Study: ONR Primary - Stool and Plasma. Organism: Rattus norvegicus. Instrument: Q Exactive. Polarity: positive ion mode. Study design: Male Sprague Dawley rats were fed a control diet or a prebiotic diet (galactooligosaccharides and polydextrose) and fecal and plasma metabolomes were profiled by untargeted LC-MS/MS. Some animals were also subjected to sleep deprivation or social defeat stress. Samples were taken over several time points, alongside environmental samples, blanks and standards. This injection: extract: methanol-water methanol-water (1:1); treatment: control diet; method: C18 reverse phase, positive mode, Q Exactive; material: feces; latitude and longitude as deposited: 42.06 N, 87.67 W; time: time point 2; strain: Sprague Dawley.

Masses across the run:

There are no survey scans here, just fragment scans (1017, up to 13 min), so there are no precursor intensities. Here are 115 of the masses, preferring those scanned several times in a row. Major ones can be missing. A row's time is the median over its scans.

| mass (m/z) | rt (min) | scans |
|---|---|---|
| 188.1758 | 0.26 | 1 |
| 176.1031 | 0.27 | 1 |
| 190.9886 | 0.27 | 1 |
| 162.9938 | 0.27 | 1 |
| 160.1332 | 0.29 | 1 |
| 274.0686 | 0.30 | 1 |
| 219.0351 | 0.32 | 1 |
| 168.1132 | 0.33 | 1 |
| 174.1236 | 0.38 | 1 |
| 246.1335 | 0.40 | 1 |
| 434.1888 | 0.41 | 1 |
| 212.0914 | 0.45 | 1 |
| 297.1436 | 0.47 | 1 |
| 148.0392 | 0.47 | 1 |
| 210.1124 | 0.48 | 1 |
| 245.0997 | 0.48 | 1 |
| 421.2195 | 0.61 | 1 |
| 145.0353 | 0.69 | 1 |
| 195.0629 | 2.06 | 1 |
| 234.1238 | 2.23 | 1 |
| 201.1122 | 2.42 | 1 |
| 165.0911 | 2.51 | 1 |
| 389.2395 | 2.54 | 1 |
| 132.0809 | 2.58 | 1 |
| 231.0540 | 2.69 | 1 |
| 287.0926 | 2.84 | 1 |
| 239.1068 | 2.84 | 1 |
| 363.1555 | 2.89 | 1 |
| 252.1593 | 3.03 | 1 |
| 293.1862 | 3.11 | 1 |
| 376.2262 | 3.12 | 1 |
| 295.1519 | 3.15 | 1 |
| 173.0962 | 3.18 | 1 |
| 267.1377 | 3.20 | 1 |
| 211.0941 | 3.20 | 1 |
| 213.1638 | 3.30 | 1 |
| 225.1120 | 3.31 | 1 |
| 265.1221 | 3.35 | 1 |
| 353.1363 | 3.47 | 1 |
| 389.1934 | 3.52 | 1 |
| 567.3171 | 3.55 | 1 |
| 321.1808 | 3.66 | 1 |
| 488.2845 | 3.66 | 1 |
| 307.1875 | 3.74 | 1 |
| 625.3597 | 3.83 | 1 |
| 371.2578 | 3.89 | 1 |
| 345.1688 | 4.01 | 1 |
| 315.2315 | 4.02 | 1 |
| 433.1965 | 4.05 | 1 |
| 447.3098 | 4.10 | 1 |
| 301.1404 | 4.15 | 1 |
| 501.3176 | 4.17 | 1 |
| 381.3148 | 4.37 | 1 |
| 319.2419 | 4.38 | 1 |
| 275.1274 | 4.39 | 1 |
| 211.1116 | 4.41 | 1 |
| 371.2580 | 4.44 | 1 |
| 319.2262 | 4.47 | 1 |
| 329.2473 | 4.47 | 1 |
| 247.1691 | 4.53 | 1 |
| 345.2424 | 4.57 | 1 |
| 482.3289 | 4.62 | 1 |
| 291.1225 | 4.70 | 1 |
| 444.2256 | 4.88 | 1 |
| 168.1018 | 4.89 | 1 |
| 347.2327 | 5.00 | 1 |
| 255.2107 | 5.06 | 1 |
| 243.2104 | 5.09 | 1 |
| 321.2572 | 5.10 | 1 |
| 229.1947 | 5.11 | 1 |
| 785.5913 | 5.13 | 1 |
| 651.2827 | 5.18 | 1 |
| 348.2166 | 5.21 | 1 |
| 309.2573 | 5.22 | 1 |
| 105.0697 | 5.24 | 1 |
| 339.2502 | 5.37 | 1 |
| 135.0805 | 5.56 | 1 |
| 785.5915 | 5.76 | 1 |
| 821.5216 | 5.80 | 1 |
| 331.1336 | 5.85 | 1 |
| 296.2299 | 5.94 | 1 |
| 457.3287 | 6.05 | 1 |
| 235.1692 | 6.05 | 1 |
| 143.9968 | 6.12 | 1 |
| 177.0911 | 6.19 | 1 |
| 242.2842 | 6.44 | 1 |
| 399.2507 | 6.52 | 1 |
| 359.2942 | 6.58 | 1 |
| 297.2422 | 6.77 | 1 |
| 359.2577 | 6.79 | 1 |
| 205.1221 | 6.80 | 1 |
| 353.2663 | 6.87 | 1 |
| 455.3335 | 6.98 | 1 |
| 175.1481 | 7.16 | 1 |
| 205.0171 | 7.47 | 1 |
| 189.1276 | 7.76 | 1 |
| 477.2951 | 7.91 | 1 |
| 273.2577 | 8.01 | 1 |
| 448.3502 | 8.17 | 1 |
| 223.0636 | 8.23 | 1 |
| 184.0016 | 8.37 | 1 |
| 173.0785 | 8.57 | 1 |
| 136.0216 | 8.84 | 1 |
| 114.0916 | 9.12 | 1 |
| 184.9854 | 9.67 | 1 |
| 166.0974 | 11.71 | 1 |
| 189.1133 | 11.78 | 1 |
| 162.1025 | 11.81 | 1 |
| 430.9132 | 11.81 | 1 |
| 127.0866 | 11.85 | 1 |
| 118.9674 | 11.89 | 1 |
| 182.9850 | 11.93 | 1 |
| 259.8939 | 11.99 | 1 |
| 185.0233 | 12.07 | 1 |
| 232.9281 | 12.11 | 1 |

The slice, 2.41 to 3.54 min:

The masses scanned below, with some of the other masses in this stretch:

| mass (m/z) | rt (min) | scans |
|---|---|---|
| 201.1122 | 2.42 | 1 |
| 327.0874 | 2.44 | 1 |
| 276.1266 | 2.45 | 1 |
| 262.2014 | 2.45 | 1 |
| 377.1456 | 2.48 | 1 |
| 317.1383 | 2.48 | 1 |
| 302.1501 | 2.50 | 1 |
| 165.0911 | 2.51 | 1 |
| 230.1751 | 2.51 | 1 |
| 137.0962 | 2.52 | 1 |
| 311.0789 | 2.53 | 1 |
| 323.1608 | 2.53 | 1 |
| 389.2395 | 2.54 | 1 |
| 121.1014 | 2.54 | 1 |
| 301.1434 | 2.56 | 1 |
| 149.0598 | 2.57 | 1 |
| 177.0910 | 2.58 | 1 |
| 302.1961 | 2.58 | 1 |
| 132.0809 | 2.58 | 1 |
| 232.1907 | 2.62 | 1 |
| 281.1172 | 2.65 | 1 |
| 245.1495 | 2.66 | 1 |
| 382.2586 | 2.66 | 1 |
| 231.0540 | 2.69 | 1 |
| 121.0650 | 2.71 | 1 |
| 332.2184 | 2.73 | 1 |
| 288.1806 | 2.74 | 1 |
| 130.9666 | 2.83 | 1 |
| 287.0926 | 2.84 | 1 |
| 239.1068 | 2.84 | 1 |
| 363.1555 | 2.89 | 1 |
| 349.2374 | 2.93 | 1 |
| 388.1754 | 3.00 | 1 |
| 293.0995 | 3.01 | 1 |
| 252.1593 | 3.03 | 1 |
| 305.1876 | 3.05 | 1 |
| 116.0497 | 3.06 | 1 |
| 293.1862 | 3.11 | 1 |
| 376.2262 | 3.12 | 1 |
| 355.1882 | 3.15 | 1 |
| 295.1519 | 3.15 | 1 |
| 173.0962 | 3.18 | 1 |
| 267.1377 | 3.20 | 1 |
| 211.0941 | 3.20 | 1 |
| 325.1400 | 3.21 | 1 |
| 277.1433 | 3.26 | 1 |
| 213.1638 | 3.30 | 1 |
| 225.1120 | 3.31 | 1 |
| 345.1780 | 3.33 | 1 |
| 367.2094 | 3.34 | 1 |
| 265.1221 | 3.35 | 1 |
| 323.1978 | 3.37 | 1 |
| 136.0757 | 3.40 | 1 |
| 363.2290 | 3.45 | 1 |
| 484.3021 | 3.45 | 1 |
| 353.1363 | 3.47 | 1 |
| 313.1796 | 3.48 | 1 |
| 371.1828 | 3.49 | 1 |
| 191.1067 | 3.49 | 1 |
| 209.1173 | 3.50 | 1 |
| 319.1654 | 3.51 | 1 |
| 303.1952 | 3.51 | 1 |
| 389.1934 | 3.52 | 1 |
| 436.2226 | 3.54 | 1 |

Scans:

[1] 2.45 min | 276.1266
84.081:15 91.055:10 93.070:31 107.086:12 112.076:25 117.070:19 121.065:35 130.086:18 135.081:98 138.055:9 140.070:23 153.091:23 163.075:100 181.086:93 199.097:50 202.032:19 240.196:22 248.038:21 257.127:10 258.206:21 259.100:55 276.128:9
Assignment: Composition C12H22NO4S+; not identified further.
Fragment ions: m/z 276.128 C12H22NO4S+ (precursor) | m/z 259.100 C12H19O4S+ (loss of NH3) | m/z 199.097 C10H15O4+ (loss of C2H7NS) | m/z 181.086 C10H13O3+ | m/z 163.075 C10H11O2+ | m/z 153.091 C9H13O2+ | m/z 135.081 C9H11O+ | m/z 121.065 C8H9O+ | m/z 117.070 C9H9+ | m/z 107.086 C8H11+ | m/z 93.070 C7H9+ | m/z 91.055 C7H7+

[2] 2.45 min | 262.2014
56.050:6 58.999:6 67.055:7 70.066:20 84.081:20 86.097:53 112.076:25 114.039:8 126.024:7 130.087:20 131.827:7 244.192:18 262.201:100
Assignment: Best ion formula, uncertain: C13H28NO4+.
Fragment ions: m/z 262.201 C13H28NO4+ (precursor) | m/z 244.192 C13H26NO3+ (loss of H2O) | m/z 130.087 C6H12NO2+ | m/z 112.076 C6H10NO+ | m/z 86.097 C5H12N+ | m/z 84.081 C5H10N+ | m/z 70.066 C4H8N+ | m/z 67.055 C5H7+ | m/z 56.050 C3H6N+

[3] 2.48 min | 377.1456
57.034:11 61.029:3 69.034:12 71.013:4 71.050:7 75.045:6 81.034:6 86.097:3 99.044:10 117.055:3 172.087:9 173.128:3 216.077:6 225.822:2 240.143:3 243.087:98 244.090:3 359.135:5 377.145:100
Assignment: Riboflavin, C17H20N4O6, [M+H]+, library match (level 2). SMILES OC(CO)C(O)C(O)Cn1c2nc(=O)[nH]c(=O)c-2nc2cc(C)c(C)cc21. Class: Organoheterocyclic compounds / Pteridines and derivatives.
Fragment ions: m/z 377.145 C17H21N4O6+ (precursor) | m/z 359.135 C17H19N4O5+ (loss of H2O) | m/z 216.077 C11H10N3O2+ | m/z 172.087 C10H10N3+ | m/z 117.055 C5H9O3+ | m/z 99.044 C5H7O2+ | m/z 81.034 C5H5O+ | m/z 75.045 C3H7O2+ | m/z 71.050 C4H7O+ | m/z 71.013 C3H3O2+ | m/z 69.034 C4H5O+ | m/z 61.029 C2H5O2+ | m/z 57.034 C3H5O+

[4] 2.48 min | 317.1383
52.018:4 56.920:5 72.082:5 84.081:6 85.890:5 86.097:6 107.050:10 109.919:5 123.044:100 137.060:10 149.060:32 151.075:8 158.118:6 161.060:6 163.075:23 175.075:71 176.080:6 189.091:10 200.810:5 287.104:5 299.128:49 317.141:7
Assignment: Composition C18H21O5+; not identified further.
Fragment ions: m/z 317.141 C18H21O5+ (precursor) | m/z 299.128 C18H19O4+ (loss of H2O) | m/z 189.091 C12H13O2+ | m/z 175.075 C11H11O2+ | m/z 163.075 C10H11O2+ | m/z 161.060 C10H9O2+ | m/z 151.075 C9H11O2+ | m/z 149.060 C9H9O2+ | m/z 137.060 C8H9O2+ | m/z 123.044 C7H7O2+ | m/z 107.050 C7H7O+

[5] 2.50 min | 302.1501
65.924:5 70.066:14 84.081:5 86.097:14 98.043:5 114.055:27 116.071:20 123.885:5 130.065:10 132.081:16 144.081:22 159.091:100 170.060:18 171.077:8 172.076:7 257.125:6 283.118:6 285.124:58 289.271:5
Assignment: Level 3: C16H19N3O3 | [M+H]+ | trp-pro or isomer | c12ccccc1c(CC(N)C(=O)N1CCCC1C(=O)O)c[nH]2. Belongs to Carboxylic acids and derivatives.
Fragment ions: m/z 285.124 C16H17N2O3+ (loss of NH3) | m/z 170.060 C11H8NO+ | m/z 159.091 C10H11N2+ | m/z 144.081 C10H10N+ | m/z 132.081 C9H10N+

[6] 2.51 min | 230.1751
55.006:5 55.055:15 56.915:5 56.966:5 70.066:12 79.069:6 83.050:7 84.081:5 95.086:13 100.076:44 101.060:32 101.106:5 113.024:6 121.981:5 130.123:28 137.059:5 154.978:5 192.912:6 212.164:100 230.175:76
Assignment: Composition C12H24NO3+; not identified further.
Fragment ions: m/z 230.175 C12H24NO3+ (precursor) | m/z 212.164 C12H22NO2+ (loss of H2O) | m/z 130.123 C7H16NO+ | m/z 113.024 C5H5O3+ | m/z 101.060 C5H9O2+ | m/z 100.076 C5H10NO+ | m/z 95.086 C7H11+ | m/z 84.081 C5H10N+ | m/z 83.050 C5H7O+ | m/z 70.066 C4H8N+ | m/z 55.055 C4H7+

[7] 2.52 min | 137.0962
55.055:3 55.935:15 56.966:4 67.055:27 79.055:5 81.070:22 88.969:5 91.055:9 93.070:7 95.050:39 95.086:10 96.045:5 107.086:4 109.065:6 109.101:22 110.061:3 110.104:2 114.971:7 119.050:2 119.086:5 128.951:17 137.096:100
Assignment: Composition C9H13O+; not identified further.
Fragment ions: m/z 137.096 C9H13O+ (precursor) | m/z 119.086 C9H11+ (loss of H2O) | m/z 109.101 C8H13+ (loss of CO) | m/z 109.065 C7H9O+ (loss of C2H4) | m/z 107.086 C8H11+ (loss of CH2O) | m/z 95.086 C7H11+ (loss of C2H2O) | m/z 95.050 C6H7O+ (loss of C3H6) | m/z 93.070 C7H9+ (loss of C2H4O) | m/z 91.055 C7H7+ (loss of C2H6O) | m/z 81.070 C6H9+ (loss of C3H4O) | m/z 79.055 C6H7+ (loss of C3H6O) | m/z 67.055 C5H7+ (loss of C4H6O) | m/z 55.055 C4H7+ (loss of C5H6O)

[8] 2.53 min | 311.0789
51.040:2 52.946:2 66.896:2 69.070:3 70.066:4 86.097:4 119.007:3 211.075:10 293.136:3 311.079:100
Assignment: Best ion formula, uncertain: C15H16KN2O3+. This ion alone may not settle the call.
Fragment ions: m/z 311.079 C15H16KN2O3+ (precursor) | m/z 211.075 C14H11O2+ | m/z 86.097 C5H12N+ | m/z 70.066 C4H8N+ | m/z 69.070 C5H9+

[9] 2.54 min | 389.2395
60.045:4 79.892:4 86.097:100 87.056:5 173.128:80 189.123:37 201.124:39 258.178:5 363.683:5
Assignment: C17H33N4O6+; most likely C17H32N4O6 as [M+H]+. No structure assigned. Likely class: Polypeptides.
Chance of each structure for C17H32N4O6 [M+H]+: CC(C)CC(NC(=O)C(N)CO)C(=O)NC(CC(C)C)C(=O)NCC(=O)O (in silico): 0.12 | CCC(C)C(NC(=O)C(N)CO)C(=O)NC(CC(C)C)C(=O)NCC(=O)O (in silico): 0.03 | not listed: 0.85
Fragment ions: m/z 201.124 C9H17N2O3+ | m/z 189.123 C8H17N2O3+ | m/z 173.128 C8H17N2O2+ | m/z 87.056 C3H7N2O+ | m/z 86.097 C5H12N+ | m/z 60.045 C2H6NO+

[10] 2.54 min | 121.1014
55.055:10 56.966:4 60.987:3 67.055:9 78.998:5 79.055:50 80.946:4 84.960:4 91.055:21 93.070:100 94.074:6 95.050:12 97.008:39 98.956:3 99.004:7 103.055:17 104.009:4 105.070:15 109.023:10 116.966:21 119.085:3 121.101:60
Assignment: Composition C9H13+; not identified further.
Fragment ions: m/z 121.101 C9H13+ (precursor) | m/z 105.070 C8H9+ (loss of CH4) | m/z 93.070 C7H9+ (loss of C2H4) | m/z 91.055 C7H7+ (loss of C2H6) | m/z 79.055 C6H7+ (loss of C3H6) | m/z 67.055 C5H7+ (loss of C4H6) | m/z 55.055 C4H7+ (loss of C5H6)

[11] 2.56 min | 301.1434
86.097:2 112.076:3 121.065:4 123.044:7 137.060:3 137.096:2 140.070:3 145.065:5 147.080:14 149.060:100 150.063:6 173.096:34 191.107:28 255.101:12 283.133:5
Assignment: Composition C18H21O4+; not identified further.
Fragment ions: m/z 283.133 C18H19O3+ (loss of H2O) | m/z 191.107 C12H15O2+ | m/z 173.096 C12H13O+ | m/z 149.060 C9H9O2+ | m/z 147.080 C10H11O+ | m/z 145.065 C10H9O+ | m/z 123.044 C7H7O2+

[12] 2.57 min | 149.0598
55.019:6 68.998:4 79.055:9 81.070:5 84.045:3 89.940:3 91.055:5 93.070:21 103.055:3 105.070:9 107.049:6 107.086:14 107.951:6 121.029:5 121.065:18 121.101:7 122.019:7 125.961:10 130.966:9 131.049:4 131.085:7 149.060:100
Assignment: Composition C9H9O2+; not identified further.
Fragment ions: m/z 149.060 C9H9O2+ (precursor) | m/z 131.049 C9H7O+ (loss of H2O) | m/z 121.065 C8H9O+ (loss of CO) | m/z 121.029 C7H5O2+ (loss of C2H4) | m/z 107.049 C7H7O+ (loss of C2H2O) | m/z 105.070 C8H9+ (loss of CO2) | m/z 103.055 C8H7+ (loss of CH2O2) | m/z 93.070 C7H9+ (loss of C2O2) | m/z 91.055 C7H7+ (loss of C2H2O2) | m/z 79.055 C6H7+ (loss of C3H2O2) | m/z 68.998 C3HO2+ (loss of C6H8) | m/z 55.019 C3H3O+ (loss of C6H6O)

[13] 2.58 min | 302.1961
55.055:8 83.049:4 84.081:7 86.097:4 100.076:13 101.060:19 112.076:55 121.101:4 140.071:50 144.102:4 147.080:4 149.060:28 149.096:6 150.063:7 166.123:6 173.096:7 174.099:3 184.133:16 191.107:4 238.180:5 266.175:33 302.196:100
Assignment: C15H28NO5+; most likely C15H27NO5 as [M+H]+. No structure assigned.
Fragment ions: m/z 302.196 C15H28NO5+ (precursor) | m/z 266.175 C15H24NO3+ (loss of 2 H2O) | m/z 238.180 C14H24NO2+ (loss of CH2O2 + H2O) | m/z 191.107 C12H15O2+ | m/z 184.133 C10H18NO2+ | m/z 173.096 C12H13O+ | m/z 166.123 C10H16NO+ | m/z 149.096 C10H13O+ | m/z 149.060 C9H9O2+ | m/z 147.080 C10H11O+ | m/z 144.102 C7H14NO2+ | m/z 140.071 C7H10NO2+ | m/z 121.101 C9H13+ | m/z 112.076 C6H10NO+ | m/z 101.060 C5H9O2+ | m/z 100.076 C5H10NO+ | m/z 86.097 C5H12N+ | m/z 84.081 C5H10N+ | m/z 83.049 C5H7O+ | m/z 55.055 C4H7+

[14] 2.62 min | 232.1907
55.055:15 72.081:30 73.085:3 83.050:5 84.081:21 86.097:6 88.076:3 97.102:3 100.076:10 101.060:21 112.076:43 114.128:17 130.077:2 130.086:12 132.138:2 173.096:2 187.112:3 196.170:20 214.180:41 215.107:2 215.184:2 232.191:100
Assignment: C12H26NO3+; most likely C12H25NO3 as [M+H]+. No structure assigned.
Fragment ions: m/z 232.191 C12H26NO3+ (precursor) | m/z 214.180 C12H24NO2+ (loss of H2O) | m/z 196.170 C12H22NO+ (loss of 2 H2O) | m/z 132.138 C7H18NO+ | m/z 130.086 C6H12NO2+ | m/z 114.128 C7H16N+ | m/z 112.076 C6H10NO+ | m/z 101.060 C5H9O2+ | m/z 100.076 C5H10NO+ | m/z 97.102 C7H13+ | m/z 88.076 C4H10NO+ | m/z 86.097 C5H12N+ | m/z 84.081 C5H10N+ | m/z 83.050 C5H7O+ | m/z 72.081 C4H10N+ | m/z 55.055 C4H7+

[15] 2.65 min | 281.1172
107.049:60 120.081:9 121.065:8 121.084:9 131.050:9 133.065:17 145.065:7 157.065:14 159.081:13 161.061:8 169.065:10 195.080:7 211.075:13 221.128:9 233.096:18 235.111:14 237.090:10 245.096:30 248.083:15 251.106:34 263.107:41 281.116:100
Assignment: Level 4: C18H17O3+.
Fragment ions: m/z 281.116 C18H17O3+ (precursor) | m/z 263.107 C18H15O2+ (loss of H2O) | m/z 251.106 C17H15O2+ (loss of CH2O) | m/z 248.083 C17H12O2+• | m/z 245.096 C18H13O+ (loss of 2 H2O) | m/z 237.090 C16H13O2+ (loss of C2H4O) | m/z 233.096 C17H13O+ (loss of CH4O2) | m/z 211.075 C14H11O2+ (loss of C4H6O) | m/z 195.080 C14H11O+ (loss of C4H6O2) | m/z 169.065 C12H9O+ | m/z 161.061 C10H9O2+ | m/z 159.081 C11H11O+ | m/z 157.065 C11H9O+ | m/z 145.065 C10H9O+ | m/z 133.065 C9H9O+ | m/z 131.050 C9H7O+ | m/z 121.065 C8H9O+ | m/z 107.049 C7H7O+

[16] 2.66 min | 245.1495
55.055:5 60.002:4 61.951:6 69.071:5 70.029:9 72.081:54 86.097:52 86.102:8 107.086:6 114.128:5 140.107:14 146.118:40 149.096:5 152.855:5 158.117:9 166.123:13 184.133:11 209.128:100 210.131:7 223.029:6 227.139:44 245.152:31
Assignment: Composition C11H21N2O4+; not identified further. Likely class: Carboxylic acids and derivatives.
Fragment ions: m/z 245.152 C11H21N2O4+ (precursor) | m/z 227.139 C11H19N2O3+ (loss of H2O) | m/z 209.128 C11H17N2O2+ (loss of 2 H2O) | m/z 184.133 C10H18NO2+ (loss of CH3NO2) | m/z 166.123 C10H16NO+ (loss of CH5NO3) | m/z 158.117 C8H16NO2+ (loss of C3H5NO2) | m/z 149.096 C10H13O+ | m/z 146.118 C7H16NO2+ (loss of C4H5NO2) | m/z 140.107 C8H14NO+ | m/z 114.128 C7H16N+ | m/z 107.086 C8H11+ | m/z 86.097 C5H12N+ | m/z 72.081 C4H10N+ | m/z 70.029 C3H4NO+ | m/z 69.071 C5H9+

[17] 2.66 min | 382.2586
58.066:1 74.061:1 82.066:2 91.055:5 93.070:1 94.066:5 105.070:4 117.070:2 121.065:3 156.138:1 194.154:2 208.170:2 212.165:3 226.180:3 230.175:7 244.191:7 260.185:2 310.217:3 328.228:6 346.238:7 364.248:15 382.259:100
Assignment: C21H36NO5+; most likely C21H35NO5 as [M+H]+. No structure assigned.
Fragment ions: m/z 382.259 C21H36NO5+ (precursor) | m/z 364.248 C21H34NO4+ (loss of H2O) | m/z 346.238 C21H32NO3+ (loss of 2 H2O) | m/z 328.228 C21H30NO2+ (loss of 3 H2O) | m/z 310.217 C21H28NO+ | m/z 260.185 C13H26NO4+ | m/z 244.191 C13H26NO3+ | m/z 230.175 C12H24NO3+ | m/z 226.180 C13H24NO2+ | m/z 212.165 C12H22NO2+ | m/z 208.170 C13H22NO+ | m/z 194.154 C12H20NO+ | m/z 156.138 C9H18NO+ | m/z 121.065 C8H9O+ | m/z 117.070 C9H9+ | m/z 105.070 C8H9+ | m/z 94.066 C6H8N+ | m/z 93.070 C7H9+ | m/z 91.055 C7H7+ | m/z 82.066 C5H8N+ | m/z 74.061 C3H8NO+ | m/z 58.066 C3H8N+

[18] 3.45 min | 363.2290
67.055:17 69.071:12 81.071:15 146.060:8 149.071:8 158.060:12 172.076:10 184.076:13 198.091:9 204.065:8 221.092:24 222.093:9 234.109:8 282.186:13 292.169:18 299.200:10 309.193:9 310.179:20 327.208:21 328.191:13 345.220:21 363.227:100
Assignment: Likely metal adduct ion.

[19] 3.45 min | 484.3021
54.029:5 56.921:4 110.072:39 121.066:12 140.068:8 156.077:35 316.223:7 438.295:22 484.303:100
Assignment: C24H42N3O7+; most likely C24H41N3O7 as [M+H]+. No structure assigned. Likely class: Carboxylic acids and derivatives.
Chance of each structure for C24H41N3O7 [M+H]+: CC(CCCCCCCCCC(=O)NC(Cc1cnc[nH]1)C(=O)O)OC1OC(C)C(O)CC1O (in silico): 0.11 | not listed: 0.89
Fragment ions: m/z 484.303 C24H42N3O7+ (precursor) | m/z 316.223 C15H30N3O4+ | m/z 156.077 C6H10N3O2+ | m/z 121.066 C8H9O+ | m/z 110.072 C5H8N3+

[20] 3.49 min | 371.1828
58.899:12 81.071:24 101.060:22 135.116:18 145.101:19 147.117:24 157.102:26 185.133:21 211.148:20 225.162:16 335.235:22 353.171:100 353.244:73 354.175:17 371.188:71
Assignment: Best ion formula, uncertain: C20H28NaO5+.

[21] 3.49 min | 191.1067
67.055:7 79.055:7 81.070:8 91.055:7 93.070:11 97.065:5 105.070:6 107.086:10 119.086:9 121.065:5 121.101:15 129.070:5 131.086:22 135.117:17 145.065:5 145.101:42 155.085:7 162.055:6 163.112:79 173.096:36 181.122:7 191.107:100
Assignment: Composition C12H15O2+; not identified further.
Fragment ions: m/z 191.107 C12H15O2+ (precursor) | m/z 173.096 C12H13O+ (loss of H2O) | m/z 163.112 C11H15O+ (loss of CO) | m/z 155.085 C12H11+ (loss of 2 H2O) | m/z 145.101 C11H13+ (loss of CH2O2) | m/z 145.065 C10H9O+ (loss of C2H6O) | m/z 135.117 C10H15+ (loss of C2O2) | m/z 131.086 C10H11+ (loss of C2H4O2) | m/z 129.070 C10H9+ (loss of C2H6O2) | m/z 121.101 C9H13+ (loss of C3H2O2) | m/z 121.065 C8H9O+ (loss of C4H6O) | m/z 119.086 C9H11+ (loss of C3H4O2) | m/z 107.086 C8H11+ (loss of C4H4O2) | m/z 105.070 C8H9+ (loss of C4H6O2) | m/z 97.065 C6H9O+ (loss of C6H6O) | m/z 93.070 C7H9+ (loss of C5H6O2) | m/z 91.055 C7H7+ | m/z 81.070 C6H9+ | m/z 79.055 C6H7+ | m/z 67.055 C5H7+

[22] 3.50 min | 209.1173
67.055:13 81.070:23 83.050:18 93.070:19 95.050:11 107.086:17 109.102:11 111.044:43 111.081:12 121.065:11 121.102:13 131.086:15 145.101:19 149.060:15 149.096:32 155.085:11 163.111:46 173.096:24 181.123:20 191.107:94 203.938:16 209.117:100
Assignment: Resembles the [M+H-H2O]+ spectrum of 5-(6-Methyl-6-hydroxyheptyl)furan-2(5H)-one (CC(C)(O)CCCCCC1C=CC(=O)O1, m/z 195.1380); the precursor differs by +O -H2. That gives C12H17O3+. Treat the relationship as a lead only.
Fragment ions: m/z 209.117 C12H17O3+ (precursor) | m/z 191.107 C12H15O2+ (loss of H2O) | m/z 173.096 C12H13O+ (loss of 2 H2O) | m/z 163.111 C11H15O+ (loss of CH2O2) | m/z 149.096 C10H13O+ (loss of C2H4O2) | m/z 149.060 C9H9O2+ (loss of C3H8O) | m/z 131.086 C10H11+ (loss of C2H6O3) | m/z 121.102 C9H13+ (loss of C3H4O3) | m/z 121.065 C8H9O+ (loss of C4H8O2) | m/z 111.081 C7H11O+ (loss of C5H6O2) | m/z 111.044 C6H7O2+ (loss of C6H10O) | m/z 109.102 C8H13+ | m/z 107.086 C8H11+ | m/z 95.050 C6H7O+ | m/z 93.070 C7H9+ | m/z 83.050 C5H7O+ | m/z 81.070 C6H9+ | m/z 67.055 C5H7+

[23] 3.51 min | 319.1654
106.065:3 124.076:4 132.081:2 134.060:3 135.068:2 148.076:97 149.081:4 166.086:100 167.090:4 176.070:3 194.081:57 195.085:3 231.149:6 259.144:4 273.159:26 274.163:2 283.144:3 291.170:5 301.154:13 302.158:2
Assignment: C17H23N2O4+; most likely C17H22N2O4 as [M+H]+. No structure assigned.
Fragment ions: m/z 301.154 C17H21N2O3+ (loss of H2O) | m/z 291.170 C16H23N2O3+ (loss of CO) | m/z 273.159 C16H21N2O2+ (loss of CH2O2) | m/z 231.149 C14H19N2O+ (loss of C3H4O3) | m/z 194.081 C10H12NO3+ | m/z 166.086 C9H12NO2+ | m/z 148.076 C9H10NO+ | m/z 124.076 C7H10NO+

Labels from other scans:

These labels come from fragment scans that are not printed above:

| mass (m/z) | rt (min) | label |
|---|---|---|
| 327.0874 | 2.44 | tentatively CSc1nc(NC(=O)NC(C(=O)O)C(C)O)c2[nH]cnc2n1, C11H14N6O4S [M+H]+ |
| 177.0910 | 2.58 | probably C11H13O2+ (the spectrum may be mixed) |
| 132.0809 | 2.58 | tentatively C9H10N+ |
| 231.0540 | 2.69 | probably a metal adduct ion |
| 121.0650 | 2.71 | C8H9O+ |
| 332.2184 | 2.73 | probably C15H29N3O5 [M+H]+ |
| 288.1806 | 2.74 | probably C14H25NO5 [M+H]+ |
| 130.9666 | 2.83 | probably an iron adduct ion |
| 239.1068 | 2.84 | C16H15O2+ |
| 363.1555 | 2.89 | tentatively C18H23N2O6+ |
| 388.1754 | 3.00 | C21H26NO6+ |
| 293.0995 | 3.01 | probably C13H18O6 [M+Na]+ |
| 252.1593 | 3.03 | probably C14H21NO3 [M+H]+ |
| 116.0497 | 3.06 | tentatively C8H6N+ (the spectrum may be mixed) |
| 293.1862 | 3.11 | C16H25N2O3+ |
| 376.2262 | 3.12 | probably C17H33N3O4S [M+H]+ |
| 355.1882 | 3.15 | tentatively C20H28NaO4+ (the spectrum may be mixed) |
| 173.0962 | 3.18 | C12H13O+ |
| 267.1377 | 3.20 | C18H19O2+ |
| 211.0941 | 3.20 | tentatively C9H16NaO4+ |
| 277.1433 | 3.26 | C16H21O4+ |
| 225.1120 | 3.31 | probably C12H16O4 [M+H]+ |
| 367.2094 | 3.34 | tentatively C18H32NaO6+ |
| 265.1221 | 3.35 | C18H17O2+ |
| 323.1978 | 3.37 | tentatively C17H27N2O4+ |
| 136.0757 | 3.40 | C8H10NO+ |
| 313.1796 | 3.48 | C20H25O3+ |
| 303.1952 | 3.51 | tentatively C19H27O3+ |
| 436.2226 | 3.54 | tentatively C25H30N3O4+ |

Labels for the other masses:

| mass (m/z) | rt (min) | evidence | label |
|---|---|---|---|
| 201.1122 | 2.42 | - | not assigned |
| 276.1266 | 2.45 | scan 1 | C12H22NO4S+ |
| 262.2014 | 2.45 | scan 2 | tentatively C13H28NO4+ |
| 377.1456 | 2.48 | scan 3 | putatively Riboflavin, C17H20N4O6 [M+H]+ |
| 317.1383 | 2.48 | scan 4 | C18H21O5+ |
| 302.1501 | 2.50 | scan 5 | tentatively trp-pro or an isomer, C16H19N3O3 [M+H]+ |
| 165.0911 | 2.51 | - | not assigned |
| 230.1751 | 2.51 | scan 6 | C12H24NO3+ |
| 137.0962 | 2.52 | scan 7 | C9H13O+ |
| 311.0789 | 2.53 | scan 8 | tentatively C15H16KN2O3+ |
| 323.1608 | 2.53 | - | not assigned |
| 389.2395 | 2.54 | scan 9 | probably C17H32N4O6 [M+H]+ |
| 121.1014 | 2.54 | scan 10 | C9H13+ |
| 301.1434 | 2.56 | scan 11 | C18H21O4+ |
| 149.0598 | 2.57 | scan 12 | C9H9O2+ |
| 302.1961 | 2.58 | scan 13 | probably C15H27NO5 [M+H]+ |
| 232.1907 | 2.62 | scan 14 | probably C12H25NO3 [M+H]+ |
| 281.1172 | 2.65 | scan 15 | C18H17O3+ |
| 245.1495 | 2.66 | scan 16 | C11H21N2O4+ |
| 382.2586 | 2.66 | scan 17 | probably C21H35NO5 [M+H]+ |
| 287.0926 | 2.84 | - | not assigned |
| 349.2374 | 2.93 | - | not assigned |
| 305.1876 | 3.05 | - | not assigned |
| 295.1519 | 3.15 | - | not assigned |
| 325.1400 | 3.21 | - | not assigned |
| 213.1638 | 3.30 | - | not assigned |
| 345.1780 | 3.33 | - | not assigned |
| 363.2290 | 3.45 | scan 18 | probably a metal adduct ion |
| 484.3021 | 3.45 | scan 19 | probably C24H41N3O7 [M+H]+ |
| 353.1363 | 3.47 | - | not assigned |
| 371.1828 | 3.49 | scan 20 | tentatively C20H28NaO5+ |
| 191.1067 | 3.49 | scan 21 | C12H15O2+ |
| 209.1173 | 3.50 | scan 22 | C12H17O3+ |
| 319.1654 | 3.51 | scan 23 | probably C17H22N2O4 [M+H]+ |
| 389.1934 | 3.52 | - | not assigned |